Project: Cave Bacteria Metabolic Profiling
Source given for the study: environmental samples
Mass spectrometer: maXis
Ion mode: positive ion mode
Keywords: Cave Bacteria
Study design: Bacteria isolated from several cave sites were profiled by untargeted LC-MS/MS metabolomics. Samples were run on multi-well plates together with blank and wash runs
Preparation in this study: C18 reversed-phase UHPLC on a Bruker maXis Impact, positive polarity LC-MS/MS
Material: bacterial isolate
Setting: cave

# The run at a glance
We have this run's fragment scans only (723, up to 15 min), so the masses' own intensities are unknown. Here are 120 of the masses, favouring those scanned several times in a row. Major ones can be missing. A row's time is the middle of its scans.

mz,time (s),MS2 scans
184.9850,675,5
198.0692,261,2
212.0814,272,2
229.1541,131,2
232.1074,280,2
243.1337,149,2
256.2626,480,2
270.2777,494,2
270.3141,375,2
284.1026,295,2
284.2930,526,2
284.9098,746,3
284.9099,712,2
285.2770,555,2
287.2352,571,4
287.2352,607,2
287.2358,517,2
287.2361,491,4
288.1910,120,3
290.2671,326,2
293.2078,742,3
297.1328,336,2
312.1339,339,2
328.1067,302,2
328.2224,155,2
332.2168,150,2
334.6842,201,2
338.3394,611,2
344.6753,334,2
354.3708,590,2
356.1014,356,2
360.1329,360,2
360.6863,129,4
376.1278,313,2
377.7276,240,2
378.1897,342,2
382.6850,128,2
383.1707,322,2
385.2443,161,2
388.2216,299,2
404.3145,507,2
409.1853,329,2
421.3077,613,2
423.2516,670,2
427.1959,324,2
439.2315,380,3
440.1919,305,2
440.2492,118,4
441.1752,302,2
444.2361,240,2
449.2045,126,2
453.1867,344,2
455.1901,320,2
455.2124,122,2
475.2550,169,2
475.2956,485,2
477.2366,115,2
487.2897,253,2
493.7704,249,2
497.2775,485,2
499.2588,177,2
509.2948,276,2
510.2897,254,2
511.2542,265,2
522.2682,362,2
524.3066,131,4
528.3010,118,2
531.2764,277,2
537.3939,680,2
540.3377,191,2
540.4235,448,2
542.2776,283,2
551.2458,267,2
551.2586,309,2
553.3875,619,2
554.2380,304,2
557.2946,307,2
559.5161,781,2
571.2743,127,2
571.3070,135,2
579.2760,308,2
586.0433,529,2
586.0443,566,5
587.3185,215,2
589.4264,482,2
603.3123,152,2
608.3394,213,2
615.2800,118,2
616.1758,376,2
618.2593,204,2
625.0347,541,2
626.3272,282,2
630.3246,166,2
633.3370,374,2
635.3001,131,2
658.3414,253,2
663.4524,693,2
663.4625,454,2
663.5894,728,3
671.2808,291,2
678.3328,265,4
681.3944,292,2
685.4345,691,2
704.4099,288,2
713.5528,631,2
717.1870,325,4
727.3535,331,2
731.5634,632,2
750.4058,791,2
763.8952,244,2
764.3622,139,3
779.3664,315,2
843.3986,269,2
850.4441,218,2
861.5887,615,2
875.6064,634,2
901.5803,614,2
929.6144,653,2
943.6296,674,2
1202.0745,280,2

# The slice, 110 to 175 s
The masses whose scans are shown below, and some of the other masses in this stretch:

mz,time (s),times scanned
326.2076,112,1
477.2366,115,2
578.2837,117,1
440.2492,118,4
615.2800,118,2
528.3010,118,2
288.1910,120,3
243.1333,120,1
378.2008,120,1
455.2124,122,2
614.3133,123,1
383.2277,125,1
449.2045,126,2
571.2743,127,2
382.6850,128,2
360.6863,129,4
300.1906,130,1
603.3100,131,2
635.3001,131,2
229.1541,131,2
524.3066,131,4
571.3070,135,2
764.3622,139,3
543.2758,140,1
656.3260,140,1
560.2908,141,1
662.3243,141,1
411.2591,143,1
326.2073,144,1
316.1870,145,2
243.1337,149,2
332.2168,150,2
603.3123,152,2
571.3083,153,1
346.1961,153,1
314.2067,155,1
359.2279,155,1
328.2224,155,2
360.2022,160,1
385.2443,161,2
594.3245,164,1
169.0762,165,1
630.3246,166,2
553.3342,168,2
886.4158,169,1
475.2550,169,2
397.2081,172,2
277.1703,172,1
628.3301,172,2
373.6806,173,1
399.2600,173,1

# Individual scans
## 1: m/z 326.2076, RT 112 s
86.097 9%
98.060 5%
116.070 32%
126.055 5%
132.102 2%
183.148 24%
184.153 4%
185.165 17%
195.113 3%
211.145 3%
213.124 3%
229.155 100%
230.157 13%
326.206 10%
Ion C16H28N3O4+, likely [M+H]+ of C16H27N3O4; structure open. (p = 0.96).
Assigned peaks: 86.097 = C5H12N+ | 98.060 = C5H8NO+ | 116.070 = C5H10NO2+ | 126.055 = C6H8NO2+ | 183.148 = C10H19N2O+ | 185.165 = C10H21N2O+ | 229.155 = C11H21N2O3+ (loss of C5H7NO) | 326.206 = C16H28N3O4+ (precursor)
Candidates for C16H27N3O4 [M+H]+, with the chance of each: Pro-Ile-Pro, CCC(C)C(NC(=O)C1CCCN1)C(=O)N1CCCC1C(=O)O, p=20% | Pro-Pro-Ile, CCC(C)C(NC(=O)C1CCCN1C(=O)C1CCCN1)C(=O)O, p=11% | Pro-Leu-Pro, CC(C)CC(NC(=O)C1CCCN1)C(=O)N1CCCC1C(=O)O, p=8% | Pro-Pro-Leu, CC(C)CC(NC(=O)C1CCCN1C(=O)C1CCCN1)C(=O)O, p=5% | not listed, p=56%

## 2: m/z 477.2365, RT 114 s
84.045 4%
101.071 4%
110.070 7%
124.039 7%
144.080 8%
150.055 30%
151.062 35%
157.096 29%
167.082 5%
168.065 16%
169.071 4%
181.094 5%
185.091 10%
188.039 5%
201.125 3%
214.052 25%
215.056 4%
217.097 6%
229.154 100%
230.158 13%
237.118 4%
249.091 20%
Ion C20H37N4O7S+, likely [M+H]+ of C20H36N4O7S; structure open. (p = 0.89). Likely class: Polypeptides.
Assigned peaks: 84.045 = C4H6NO+ | 110.070 = C5H8N3+ | 124.039 = C6H6NO2+ | 144.080 = C10H10N+ | 150.055 = C8H8NO2+ | 157.096 = C7H13N2O2+ | 167.082 = C8H11N2O2+ | 168.065 = C8H10NO3+ | 181.094 = C4H13N4O4+ | 185.091 = C8H13N2O3+ | 188.039 = C7H10NO3S+ | 217.097 = C12H13N2O2+ | 229.154 = C11H21N2O3+
Candidates for C20H36N4O7S [M+H]+, with the chance of each: CCC(C)C(NC(=O)C1CCCN1C(=O)C(CCS(C)=O)NC(=O)C(N)C(C)O)C(=O)O (in silico), p=8% | CC(C)CC(NC(=O)C1CCCN1C(=O)C(CCS(C)=O)NC(=O)C(N)C(C)O)C(=O)O (in silico), p=3% | not listed, p=89%

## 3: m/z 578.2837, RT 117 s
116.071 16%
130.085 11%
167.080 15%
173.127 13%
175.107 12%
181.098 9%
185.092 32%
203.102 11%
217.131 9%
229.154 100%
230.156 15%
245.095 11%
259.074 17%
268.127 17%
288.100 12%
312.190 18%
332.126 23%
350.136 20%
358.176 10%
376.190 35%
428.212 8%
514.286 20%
Ion C24H44N5O9S+, likely [M+H]+ of C24H43N5O9S; structure open. (p = 0.85).
Assigned peaks: 116.071 = C5H10NO2+ | 130.085 = C6H12NO2+ | 175.107 = C7H15N2O3+ | 181.098 = C9H13N2O2+ | 185.092 = C8H13N2O3+ | 203.102 = C8H15N2O4+ | 229.154 = C11H21N2O3+

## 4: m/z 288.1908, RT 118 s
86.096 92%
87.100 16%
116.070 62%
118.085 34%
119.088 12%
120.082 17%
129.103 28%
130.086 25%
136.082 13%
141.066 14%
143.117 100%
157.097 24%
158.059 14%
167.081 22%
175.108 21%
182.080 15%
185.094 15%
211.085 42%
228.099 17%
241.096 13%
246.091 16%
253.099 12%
Ion C13H26N3O4+, likely [M+H]+ of C13H25N3O4; structure open. (p = 0.87). Likely class: Polypeptides. A better scan would help confirm this.
Assigned peaks: 86.096 = C5H12N+ | 116.070 = C5H10NO2+ | 118.085 = C5H12NO2+ | 120.082 = C8H10N+ | 129.103 = C6H13N2O+ | 130.086 = C6H12NO2+ | 141.066 = C6H9N2O2+ | 143.117 = C7H15N2O+ | 157.097 = C7H13N2O2+ | 158.059 = C10H8NO+ | 175.108 = C7H15N2O3+
Candidates for C13H25N3O4 [M+H]+, with the chance of each: Leu-Gly-Val, CC(C)CC(N)C(=O)NCC(=O)NC(C(=O)O)C(C)C, p=22% | Ile-Gly-Val, CCC(C)C(N)C(=O)NCC(=O)NC(C(=O)O)C(C)C, p=14% | not listed, p=64%

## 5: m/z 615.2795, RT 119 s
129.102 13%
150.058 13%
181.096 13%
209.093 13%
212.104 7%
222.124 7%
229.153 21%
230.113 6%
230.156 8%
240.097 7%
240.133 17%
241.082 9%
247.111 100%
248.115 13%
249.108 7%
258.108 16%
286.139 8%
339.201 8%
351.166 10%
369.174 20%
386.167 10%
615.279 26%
Ion C26H43N6O9S+, likely [M+H]+ of C26H42N6O9S; structure open. (p = 0.78).
Assigned peaks: 129.102 = C6H13N2O+ | 150.058 = C5H12NO2S+ | 181.096 = C9H13N2O2+ | 209.093 = C10H13N2O3+ | 212.104 = C9H14N3O3+ | 222.124 = C11H16N3O2+ | 229.153 = C11H21N2O3+ | 230.113 = C9H16N3O4+ | 240.097 = C10H14N3O4+ | 615.279 = C26H43N6O9S+ (precursor)
Candidates for C26H42N6O9S [M+H]+, with the chance of each: CSCCC(NC(=O)C1CCCN1C(=O)C(CCC(=O)O)NC(=O)C(CCCCN)NC(=O)C1CCC(=O)N1)C(=O)O (in silico), p=17% | not listed, p=83%

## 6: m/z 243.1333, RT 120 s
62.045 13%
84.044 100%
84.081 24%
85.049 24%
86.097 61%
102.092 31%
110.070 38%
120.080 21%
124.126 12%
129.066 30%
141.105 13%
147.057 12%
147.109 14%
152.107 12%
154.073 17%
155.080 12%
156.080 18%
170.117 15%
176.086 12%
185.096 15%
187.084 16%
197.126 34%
Ion formula probably C11H19N2O4+. (p = 0.57).
Assigned peaks: 84.044 = C4H6NO+ | 84.081 = C5H10N+ | 86.097 = C5H12N+ | 102.092 = C5H12NO+ | 120.080 = C8H10N+ | 129.066 = C5H9N2O2+ | 147.057 = C8H7N2O+ | 152.107 = C9H14NO+ (loss of C2H5NO3) | 155.080 = C7H11N2O2+ (loss of C4H8O2) | 170.117 = C9H16NO2+ (loss of C2H3NO2) | 197.126 = C10H17N2O2+ (loss of CH2O2)

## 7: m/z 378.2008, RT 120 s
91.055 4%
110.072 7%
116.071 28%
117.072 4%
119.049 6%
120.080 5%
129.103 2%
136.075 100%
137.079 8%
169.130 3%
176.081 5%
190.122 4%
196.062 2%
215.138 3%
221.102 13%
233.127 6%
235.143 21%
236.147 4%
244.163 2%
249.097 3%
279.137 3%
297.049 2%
[M+H]+ of C19H27N3O5; probably Tyr-Val-Pro, CC(C)C(NC(=O)C(N)Cc1ccc(O)cc1)C(=O)N1CCCC1C(=O)O or a near isomer. (p = 0.76). Likely class: Carboxylic acids and derivatives.
Assigned peaks: 110.072 = C5H8N3+ | 116.071 = C5H10NO2+ | 119.049 = C8H7O+ | 120.080 = C8H10N+ | 136.075 = C8H10NO+ | 176.081 = C9H10N3O+ | 190.122 = C12H16NO+ | 233.127 = C13H17N2O2+ | 235.143 = C13H19N2O2+

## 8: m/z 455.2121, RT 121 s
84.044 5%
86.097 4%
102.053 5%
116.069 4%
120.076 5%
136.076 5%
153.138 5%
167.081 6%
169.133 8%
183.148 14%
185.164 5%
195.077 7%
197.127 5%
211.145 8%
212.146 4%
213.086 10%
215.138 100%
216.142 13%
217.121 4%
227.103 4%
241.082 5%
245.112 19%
Ion C20H31N4O8+, likely [M+H]+ of C20H30N4O8; structure open. (p = 0.87).
Assigned peaks: 84.044 = C4H6NO+ | 120.076 = C3H10N3O2+ | 136.076 = C8H10NO+ | 153.138 = C9H17N2+ | 167.081 = C8H11N2O2+ | 169.133 = C9H17N2O+ | 183.148 = C10H19N2O+ | 185.164 = C10H21N2O+ | 195.077 = C9H11N2O3+ | 197.127 = C10H17N2O2+ | 211.145 = C11H19N2O2+ | 215.138 = C10H19N2O3+ | 241.082 = C10H13N2O5+
Candidates for C20H30N4O8 [M+H]+, with the chance of each: CC(C)C(NC(=O)C1CCCN1C(=O)C(CCC(=O)O)NC(=O)C1CCC(=O)N1)C(=O)O (in silico), p=16% | not listed, p=84%

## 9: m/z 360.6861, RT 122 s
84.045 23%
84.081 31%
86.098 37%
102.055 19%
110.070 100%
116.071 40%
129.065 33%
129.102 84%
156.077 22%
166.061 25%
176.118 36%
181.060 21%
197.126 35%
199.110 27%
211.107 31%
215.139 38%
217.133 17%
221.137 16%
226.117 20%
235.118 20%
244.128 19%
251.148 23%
Low-mass fragments fit 116.071 C5H10NO2+, 102.055 C4H8NO2+, 86.098 C5H12N+, 84.081 C5H10N+. No confident formula. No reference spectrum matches.

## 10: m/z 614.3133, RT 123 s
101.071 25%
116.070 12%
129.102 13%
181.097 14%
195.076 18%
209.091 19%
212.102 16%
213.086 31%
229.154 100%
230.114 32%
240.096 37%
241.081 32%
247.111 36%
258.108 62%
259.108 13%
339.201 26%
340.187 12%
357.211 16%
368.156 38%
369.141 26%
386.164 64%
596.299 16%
Ion C26H44N7O10+, likely [M+H]+ of C26H43N7O10; structure open. (p = 0.81). Likely class: Polypeptides.
Assigned peaks: 101.071 = C4H9N2O+ | 116.070 = C5H10NO2+ | 129.102 = C6H13N2O+ | 181.097 = C9H13N2O2+ | 195.076 = C9H11N2O3+ | 212.102 = C9H14N3O3+ | 229.154 = C11H21N2O3+ | 247.111 = C18H15O+ | 369.141 = C15H21N4O7+ | 596.299 = C26H42N7O9+ (loss of H2O)

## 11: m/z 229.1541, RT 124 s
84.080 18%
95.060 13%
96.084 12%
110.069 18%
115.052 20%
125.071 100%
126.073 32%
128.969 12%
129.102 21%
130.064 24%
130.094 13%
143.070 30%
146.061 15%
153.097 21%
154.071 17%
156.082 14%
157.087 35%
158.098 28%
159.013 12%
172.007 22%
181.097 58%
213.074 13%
Ion formula probably C11H21N2O3+. A better scan would help confirm this. (p = 0.76).
Assigned peaks: 84.080 = C5H10N+ | 95.060 = C5H7N2+ | 125.071 = C6H9N2O+ | 129.102 = C6H13N2O+ | 130.064 = C9H8N+ | 143.070 = C7H11O3+ (loss of C4H10N2) | 157.087 = C8H13O3+ (loss of C3H8N2) | 158.098 = C11H12N+ | 181.097 = C9H13N2O2+

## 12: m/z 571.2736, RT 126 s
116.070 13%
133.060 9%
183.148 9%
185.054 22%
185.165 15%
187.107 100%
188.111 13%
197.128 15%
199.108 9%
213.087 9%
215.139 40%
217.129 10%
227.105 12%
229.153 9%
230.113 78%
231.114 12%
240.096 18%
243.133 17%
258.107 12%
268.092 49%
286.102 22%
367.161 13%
Ion C24H39N6O10+, likely [M+H]+ of C24H38N6O10; structure open. A better scan would help confirm this. (p = 0.73).
Assigned peaks: 116.070 = C5H10NO2+ | 133.060 = C4H9N2O3+ | 185.165 = C10H21N2O+ | 187.107 = C8H15N2O3+ | 197.128 = C10H17N2O2+ | 199.108 = C9H15N2O3+ | 215.139 = C10H19N2O3+ | 217.129 = C8H17N4O3+ | 229.153 = C11H21N2O3+ | 230.113 = C9H16N3O4+

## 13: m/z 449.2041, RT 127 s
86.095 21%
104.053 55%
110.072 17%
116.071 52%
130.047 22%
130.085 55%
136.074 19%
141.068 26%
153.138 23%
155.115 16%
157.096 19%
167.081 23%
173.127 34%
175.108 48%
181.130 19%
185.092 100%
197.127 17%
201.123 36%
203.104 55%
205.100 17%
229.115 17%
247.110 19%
Ion formula probably C18H33N4O7S+. (p = 0.50).
Assigned peaks: 86.095 = C5H12N+ | 104.053 = C4H10NS+ | 110.072 = C5H8N3+ | 116.071 = C5H10NO2+ | 130.085 = C6H12NO2+ | 141.068 = C6H9N2O2+ | 153.138 = C9H17N2+ | 157.096 = C7H13N2O2+ | 167.081 = C8H11N2O2+ | 173.127 = C8H17N2O2+ | 175.108 = C7H15N2O3+ | 181.130 = C5H17N4O3+ | 185.092 = C8H13N2O3+ | 201.123 = C9H17N2O3+ | 203.104 = C8H15N2O4+ | 229.115 = C5H17N4O6+ | 247.110 = C10H19N2O3S+
Candidates for C18H32N4O7S [M+H]+, with the chance of each: CSCCC(NC(=O)C(NC(=O)C(N)C(C)O)C(C)O)C(=O)N1CCCC1C(=O)O, p=29% | not listed, p=71%

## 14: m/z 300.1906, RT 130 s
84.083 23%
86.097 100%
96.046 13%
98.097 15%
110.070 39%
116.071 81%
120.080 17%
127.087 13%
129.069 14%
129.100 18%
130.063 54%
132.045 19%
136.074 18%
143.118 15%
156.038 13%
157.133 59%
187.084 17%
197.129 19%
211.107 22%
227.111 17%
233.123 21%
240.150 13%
Ion formula probably C14H26N3O4+. (p = 0.59).
Assigned peaks: 84.083 = C5H10N+ | 86.097 = C5H12N+ | 96.046 = C5H6NO+ | 98.097 = C6H12N+ | 110.070 = C5H8N3+ | 116.071 = C5H10NO2+ | 120.080 = C8H10N+ | 127.087 = C6H11N2O+ | 129.069 = C10H9+ | 132.045 = C8H6NO+ | 143.118 = C7H15N2O+ | 157.133 = C8H17N2O+ | 197.129 = C10H17N2O2+ | 211.107 = C10H15N2O3+ (loss of C4H11NO)
Candidates for C14H25N3O4 [M+H]+, with the chance of each: Leu-Ala-Pro, CC(C)CC(N)C(=O)NC(C)C(=O)N1CCCC1C(=O)O, p=29% | Ala-Ile-Pro, CCC(C)C(NC(=O)C(C)N)C(=O)N1CCCC1C(=O)O, p=9% | Ala-Leu-Pro, CC(C)CC(NC(=O)C(C)N)C(=O)N1CCCC1C(=O)O, p=7% | Ile-Ala-Pro, CCC(C)C(N)C(=O)NC(C)C(=O)N1CCCC1C(=O)O, p=5% | not listed, p=50%

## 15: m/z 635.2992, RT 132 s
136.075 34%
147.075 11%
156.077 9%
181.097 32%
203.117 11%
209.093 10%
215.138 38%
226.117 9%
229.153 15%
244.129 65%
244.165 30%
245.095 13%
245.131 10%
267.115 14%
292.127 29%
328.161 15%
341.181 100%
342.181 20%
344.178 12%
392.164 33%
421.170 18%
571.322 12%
Ion formula probably C24H43N8O12+. This spectrum alone may not be enough to confirm it. (p = 0.56).
Assigned peaks: 136.075 = C8H10NO+ | 156.077 = C6H10N3O2+ | 209.093 = C10H13N2O3+ | 244.165 = C11H22N3O3+

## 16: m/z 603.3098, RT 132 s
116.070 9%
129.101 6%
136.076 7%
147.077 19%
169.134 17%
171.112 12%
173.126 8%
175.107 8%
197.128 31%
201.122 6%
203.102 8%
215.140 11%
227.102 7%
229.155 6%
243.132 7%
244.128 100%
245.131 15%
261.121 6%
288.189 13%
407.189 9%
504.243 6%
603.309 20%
[M+H]+ of C29H42N6O8; probably CC(C)C(N)C(=O)N1CCCC1C(=O)NC(Cc1ccc(O)cc1)C(=O)N1CCCC1C(=O)NC(CCC(N)=O)C(=O)O or a near isomer. (p = 0.72). Likely class: Polypeptides.
Assigned peaks: 116.070 = C5H10NO2+ | 136.076 = C8H10NO+ | 147.077 = C5H11N2O3+ | 169.134 = C9H17N2O+ | 171.112 = C8H15N2O2+ | 175.107 = C7H15N2O3+ | 197.128 = C10H17N2O2+ | 215.140 = C10H19N2O3+ | 229.155 = C11H21N2O3+ | 288.189 = C13H26N3O4+ | 504.243 = C24H34N5O7+ (loss of C5H9NO) | 603.309 = C29H43N6O8+ (precursor)

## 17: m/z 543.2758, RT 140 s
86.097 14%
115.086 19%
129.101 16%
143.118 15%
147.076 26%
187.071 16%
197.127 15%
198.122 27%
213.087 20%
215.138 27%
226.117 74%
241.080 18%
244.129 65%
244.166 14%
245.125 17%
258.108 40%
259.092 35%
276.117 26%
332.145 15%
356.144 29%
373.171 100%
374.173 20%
Ion C23H39N6O9+, likely [M+H]+ of C23H38N6O9; structure open. (p = 0.88).
Assigned peaks: 86.097 = C5H12N+ | 115.086 = C5H11N2O+ | 129.101 = C6H13N2O+ | 143.118 = C7H15N2O+ | 147.076 = C5H11N2O3+ | 215.138 = C10H19N2O3+ | 244.129 = C10H18N3O4+ | 244.166 = C11H22N3O3+ | 245.125 = C9H17N4O4+ | 258.108 = C10H16N3O5+

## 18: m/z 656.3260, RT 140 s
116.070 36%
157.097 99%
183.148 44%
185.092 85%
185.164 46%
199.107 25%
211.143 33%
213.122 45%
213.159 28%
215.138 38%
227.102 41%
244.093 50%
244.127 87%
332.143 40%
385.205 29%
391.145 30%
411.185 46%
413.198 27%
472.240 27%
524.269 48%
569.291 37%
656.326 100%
Ion C28H46N7O11+, likely [M+H]+ of C28H45N7O11; structure open. (p = 0.94). Likely class: Polypeptides.
Assigned peaks: 157.097 = C7H13N2O2+ | 185.092 = C8H13N2O3+ | 199.107 = C9H15N2O3+ | 211.143 = C11H19N2O2+ | 213.122 = C10H17N2O3+ | 213.159 = C11H21N2O2+ | 215.138 = C10H19N2O3+ | 569.291 = C25H41N6O9+ (loss of C3H5NO2) | 656.326 = C28H46N7O11+ (precursor)
Candidates for C28H45N7O11 [M+H]+, with the chance of each: CCC(C)C(NC(=O)C(CCC(=O)O)NC(=O)C1CCCN1C(=O)C1CCCN1C(=O)C(N)CO)C(=O)NC(CC(N)=O)C(=O)O, p=28% | not listed, p=72%

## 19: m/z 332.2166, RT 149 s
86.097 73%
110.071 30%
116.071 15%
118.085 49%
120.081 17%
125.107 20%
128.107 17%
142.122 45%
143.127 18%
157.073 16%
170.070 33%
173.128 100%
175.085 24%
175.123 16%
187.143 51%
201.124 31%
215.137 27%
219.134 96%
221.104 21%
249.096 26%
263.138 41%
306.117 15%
Ion C15H30N3O5+, likely [M+H]+ of C15H29N3O5; structure open. (p = 0.95).
Assigned peaks: 86.097 = C5H12N+ | 110.071 = C5H8N3+ | 116.071 = C5H10NO2+ | 118.085 = C5H12NO2+ | 120.081 = C8H10N+ | 125.107 = C7H13N2+ | 128.107 = C7H14NO+ | 142.122 = C8H16NO+ | 170.070 = C10H8N3+ | 173.128 = C8H17N2O2+ | 175.085 = C10H11N2O+ | 175.123 = C11H15N2+ | 187.143 = C9H19N2O2+ | 201.124 = C9H17N2O3+ | 215.137 = C10H19N2O3+ | 219.134 = C9H19N2O4+
Candidates for C15H29N3O5 [M+H]+, with the chance of each: Leu-Thr-Val, CC(C)CC(N)C(=O)NC(C(=O)NC(C(=O)O)C(C)C)C(C)O, p=7% | Ile-Thr-Val, CCC(C)C(N)C(=O)NC(C(=O)NC(C(=O)O)C(C)C)C(C)O, p=5% | not listed, p=88%

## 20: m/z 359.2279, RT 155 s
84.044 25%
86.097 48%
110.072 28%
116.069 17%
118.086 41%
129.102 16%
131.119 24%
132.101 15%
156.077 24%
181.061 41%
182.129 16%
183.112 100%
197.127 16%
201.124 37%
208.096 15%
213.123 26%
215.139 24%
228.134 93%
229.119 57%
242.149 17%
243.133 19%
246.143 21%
Ion C16H31N4O5+, likely [M+H]+ of C16H30N4O5; structure open. (p = 0.92).
Assigned peaks: 84.044 = C4H6NO+ | 86.097 = C5H12N+ | 110.072 = C5H8N3+ | 118.086 = C5H12NO2+ | 129.102 = C6H13N2O+ | 131.119 = C6H15N2O+ | 132.101 = C6H14NO2+ | 156.077 = C6H10N3O2+ | 181.061 = C8H9N2O3+ | 182.129 = C9H16N3O+ | 183.112 = C9H15N2O2+ | 197.127 = C10H17N2O2+ | 201.124 = C9H17N2O3+ | 213.123 = C10H17N2O3+ | 215.139 = C10H19N2O3+ | 228.134 = C10H18N3O3+ | 229.119 = C10H17N2O4+ | 242.149 = C11H20N3O3+ | 243.133 = C11H19N2O4+ | 246.143 = C10H20N3O4+
Candidates for C16H30N4O5 [M+H]+, with the chance of each: Ile-Gln-Val, CCC(C)C(N)C(=O)NC(CCC(N)=O)C(=O)NC(C(=O)O)C(C)C, p=18% | Leu-Gln-Val, CC(C)CC(N)C(=O)NC(CCC(N)=O)C(=O)NC(C(=O)O)C(C)C, p=9% | not listed, p=73%

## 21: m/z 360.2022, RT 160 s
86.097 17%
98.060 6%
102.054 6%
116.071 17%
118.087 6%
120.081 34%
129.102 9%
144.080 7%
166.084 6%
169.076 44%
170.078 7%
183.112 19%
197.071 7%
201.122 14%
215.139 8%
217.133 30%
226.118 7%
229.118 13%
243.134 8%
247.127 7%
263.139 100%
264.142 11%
Low-mass fragments fit 118.087 C5H12NO2+, 116.071 C5H10NO2+, 102.054 C4H8NO2+, 86.097 C5H12N+. No confident formula. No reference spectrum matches.

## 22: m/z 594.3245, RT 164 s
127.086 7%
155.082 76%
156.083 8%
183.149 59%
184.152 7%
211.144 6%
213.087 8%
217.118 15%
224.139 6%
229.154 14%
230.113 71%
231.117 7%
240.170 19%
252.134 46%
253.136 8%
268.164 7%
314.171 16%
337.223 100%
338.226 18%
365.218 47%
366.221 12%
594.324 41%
Ion C27H44N7O8+, likely [M+H]+ of C27H43N7O8; structure open. (p = 1.00).
Assigned peaks: 127.086 = C6H11N2O+ | 155.082 = C7H11N2O2+ | 183.149 = C10H19N2O+ | 211.144 = C11H19N2O2+ | 224.139 = C11H18N3O2+ | 229.154 = C11H21N2O3+ | 240.170 = C12H22N3O2+ | 252.134 = C12H18N3O3+ | 594.324 = C27H44N7O8+ (precursor)
Candidates for C27H43N7O8 [M+H]+, with the chance of each: CCC(C)C(NC(=O)C1CCCN1C(=O)CNC(=O)C1CCCN1)C(=O)N1CCCC1C(=O)NC(CC(N)=O)C(=O)O, p=43% | not listed, p=57%

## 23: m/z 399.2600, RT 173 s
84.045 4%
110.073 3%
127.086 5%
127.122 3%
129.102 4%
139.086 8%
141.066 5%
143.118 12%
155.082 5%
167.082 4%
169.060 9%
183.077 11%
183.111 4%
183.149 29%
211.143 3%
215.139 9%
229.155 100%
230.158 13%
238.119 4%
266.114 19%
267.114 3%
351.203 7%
Ion C19H35N4O5+, likely [M+H]+ of C19H34N4O5; structure open. (p = 0.95).
Assigned peaks: 127.086 = C6H11N2O+ | 139.086 = C7H11N2O+ | 141.066 = C6H9N2O2+ | 143.118 = C7H15N2O+ | 155.082 = C7H11N2O2+ | 169.060 = C7H9N2O3+ | 183.077 = C8H11N2O3+ | 183.149 = C10H19N2O+ | 215.139 = C10H19N2O3+ | 229.155 = C11H21N2O3+ | 238.119 = C11H16N3O3+ | 351.203 = C17H27N4O4+
Candidates for C19H34N4O5 [M+H]+, with the chance of each: CCC(C)C(NC(=O)C1CCCN1C(=O)C(NC(=O)C(C)N)C(C)C)C(=O)O, p=10% | not listed, p=90%

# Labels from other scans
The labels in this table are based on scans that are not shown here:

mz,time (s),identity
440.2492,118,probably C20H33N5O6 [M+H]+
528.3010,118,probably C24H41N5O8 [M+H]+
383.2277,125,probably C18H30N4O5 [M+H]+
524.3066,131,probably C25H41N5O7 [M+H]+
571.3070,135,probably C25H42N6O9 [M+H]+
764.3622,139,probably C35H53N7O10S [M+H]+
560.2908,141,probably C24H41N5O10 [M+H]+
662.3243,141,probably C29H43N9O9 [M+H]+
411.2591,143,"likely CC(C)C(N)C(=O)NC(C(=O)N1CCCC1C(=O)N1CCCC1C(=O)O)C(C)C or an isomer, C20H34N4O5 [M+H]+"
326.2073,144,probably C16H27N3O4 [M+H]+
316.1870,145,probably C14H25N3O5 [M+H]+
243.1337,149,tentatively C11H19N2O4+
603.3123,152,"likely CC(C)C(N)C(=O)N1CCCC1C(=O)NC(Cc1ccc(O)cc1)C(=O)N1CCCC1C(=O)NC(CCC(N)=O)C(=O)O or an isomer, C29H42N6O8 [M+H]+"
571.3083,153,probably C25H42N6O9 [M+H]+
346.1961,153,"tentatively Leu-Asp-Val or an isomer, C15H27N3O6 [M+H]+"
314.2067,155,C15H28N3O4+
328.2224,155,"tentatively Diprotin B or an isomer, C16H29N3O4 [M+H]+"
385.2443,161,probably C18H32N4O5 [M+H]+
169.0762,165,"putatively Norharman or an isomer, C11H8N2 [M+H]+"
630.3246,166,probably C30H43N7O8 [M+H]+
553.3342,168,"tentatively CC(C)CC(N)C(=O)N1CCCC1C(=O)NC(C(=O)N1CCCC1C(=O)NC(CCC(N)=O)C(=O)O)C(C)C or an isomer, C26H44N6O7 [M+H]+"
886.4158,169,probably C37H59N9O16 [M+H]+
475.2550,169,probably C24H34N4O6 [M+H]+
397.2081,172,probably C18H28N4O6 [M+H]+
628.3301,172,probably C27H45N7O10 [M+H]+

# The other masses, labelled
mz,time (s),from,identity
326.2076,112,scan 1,probably C16H27N3O4 [M+H]+
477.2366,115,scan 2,probably C20H36N4O7S [M+H]+
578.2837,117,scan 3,probably C24H43N5O9S [M+H]+
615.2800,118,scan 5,probably C26H42N6O9S [M+H]+
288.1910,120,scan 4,probably C13H25N3O4 [M+H]+
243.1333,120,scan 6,tentatively C11H19N2O4+
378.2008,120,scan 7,"likely Tyr-Val-Pro or an isomer, C19H27N3O5 [M+H]+"
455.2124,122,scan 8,probably C20H30N4O8 [M+H]+
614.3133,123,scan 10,probably C26H43N7O10 [M+H]+
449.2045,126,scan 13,tentatively C18H33N4O7S+
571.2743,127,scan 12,probably C24H38N6O10 [M+H]+
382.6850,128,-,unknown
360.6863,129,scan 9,unknown
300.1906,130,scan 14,tentatively C14H26N3O4+
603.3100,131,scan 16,"likely CC(C)C(N)C(=O)N1CCCC1C(=O)NC(Cc1ccc(O)cc1)C(=O)N1CCCC1C(=O)NC(CCC(N)=O)C(=O)O or an isomer, C29H42N6O8 [M+H]+"
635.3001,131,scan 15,tentatively C24H43N8O12+
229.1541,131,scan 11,tentatively C11H21N2O3+
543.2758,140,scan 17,probably C23H38N6O9 [M+H]+
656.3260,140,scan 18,probably C28H45N7O11 [M+H]+
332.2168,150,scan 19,probably C15H29N3O5 [M+H]+
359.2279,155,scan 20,probably C16H30N4O5 [M+H]+
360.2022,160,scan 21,unknown
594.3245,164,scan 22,probably C27H43N7O8 [M+H]+
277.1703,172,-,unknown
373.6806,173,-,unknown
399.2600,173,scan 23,probably C19H34N4O5 [M+H]+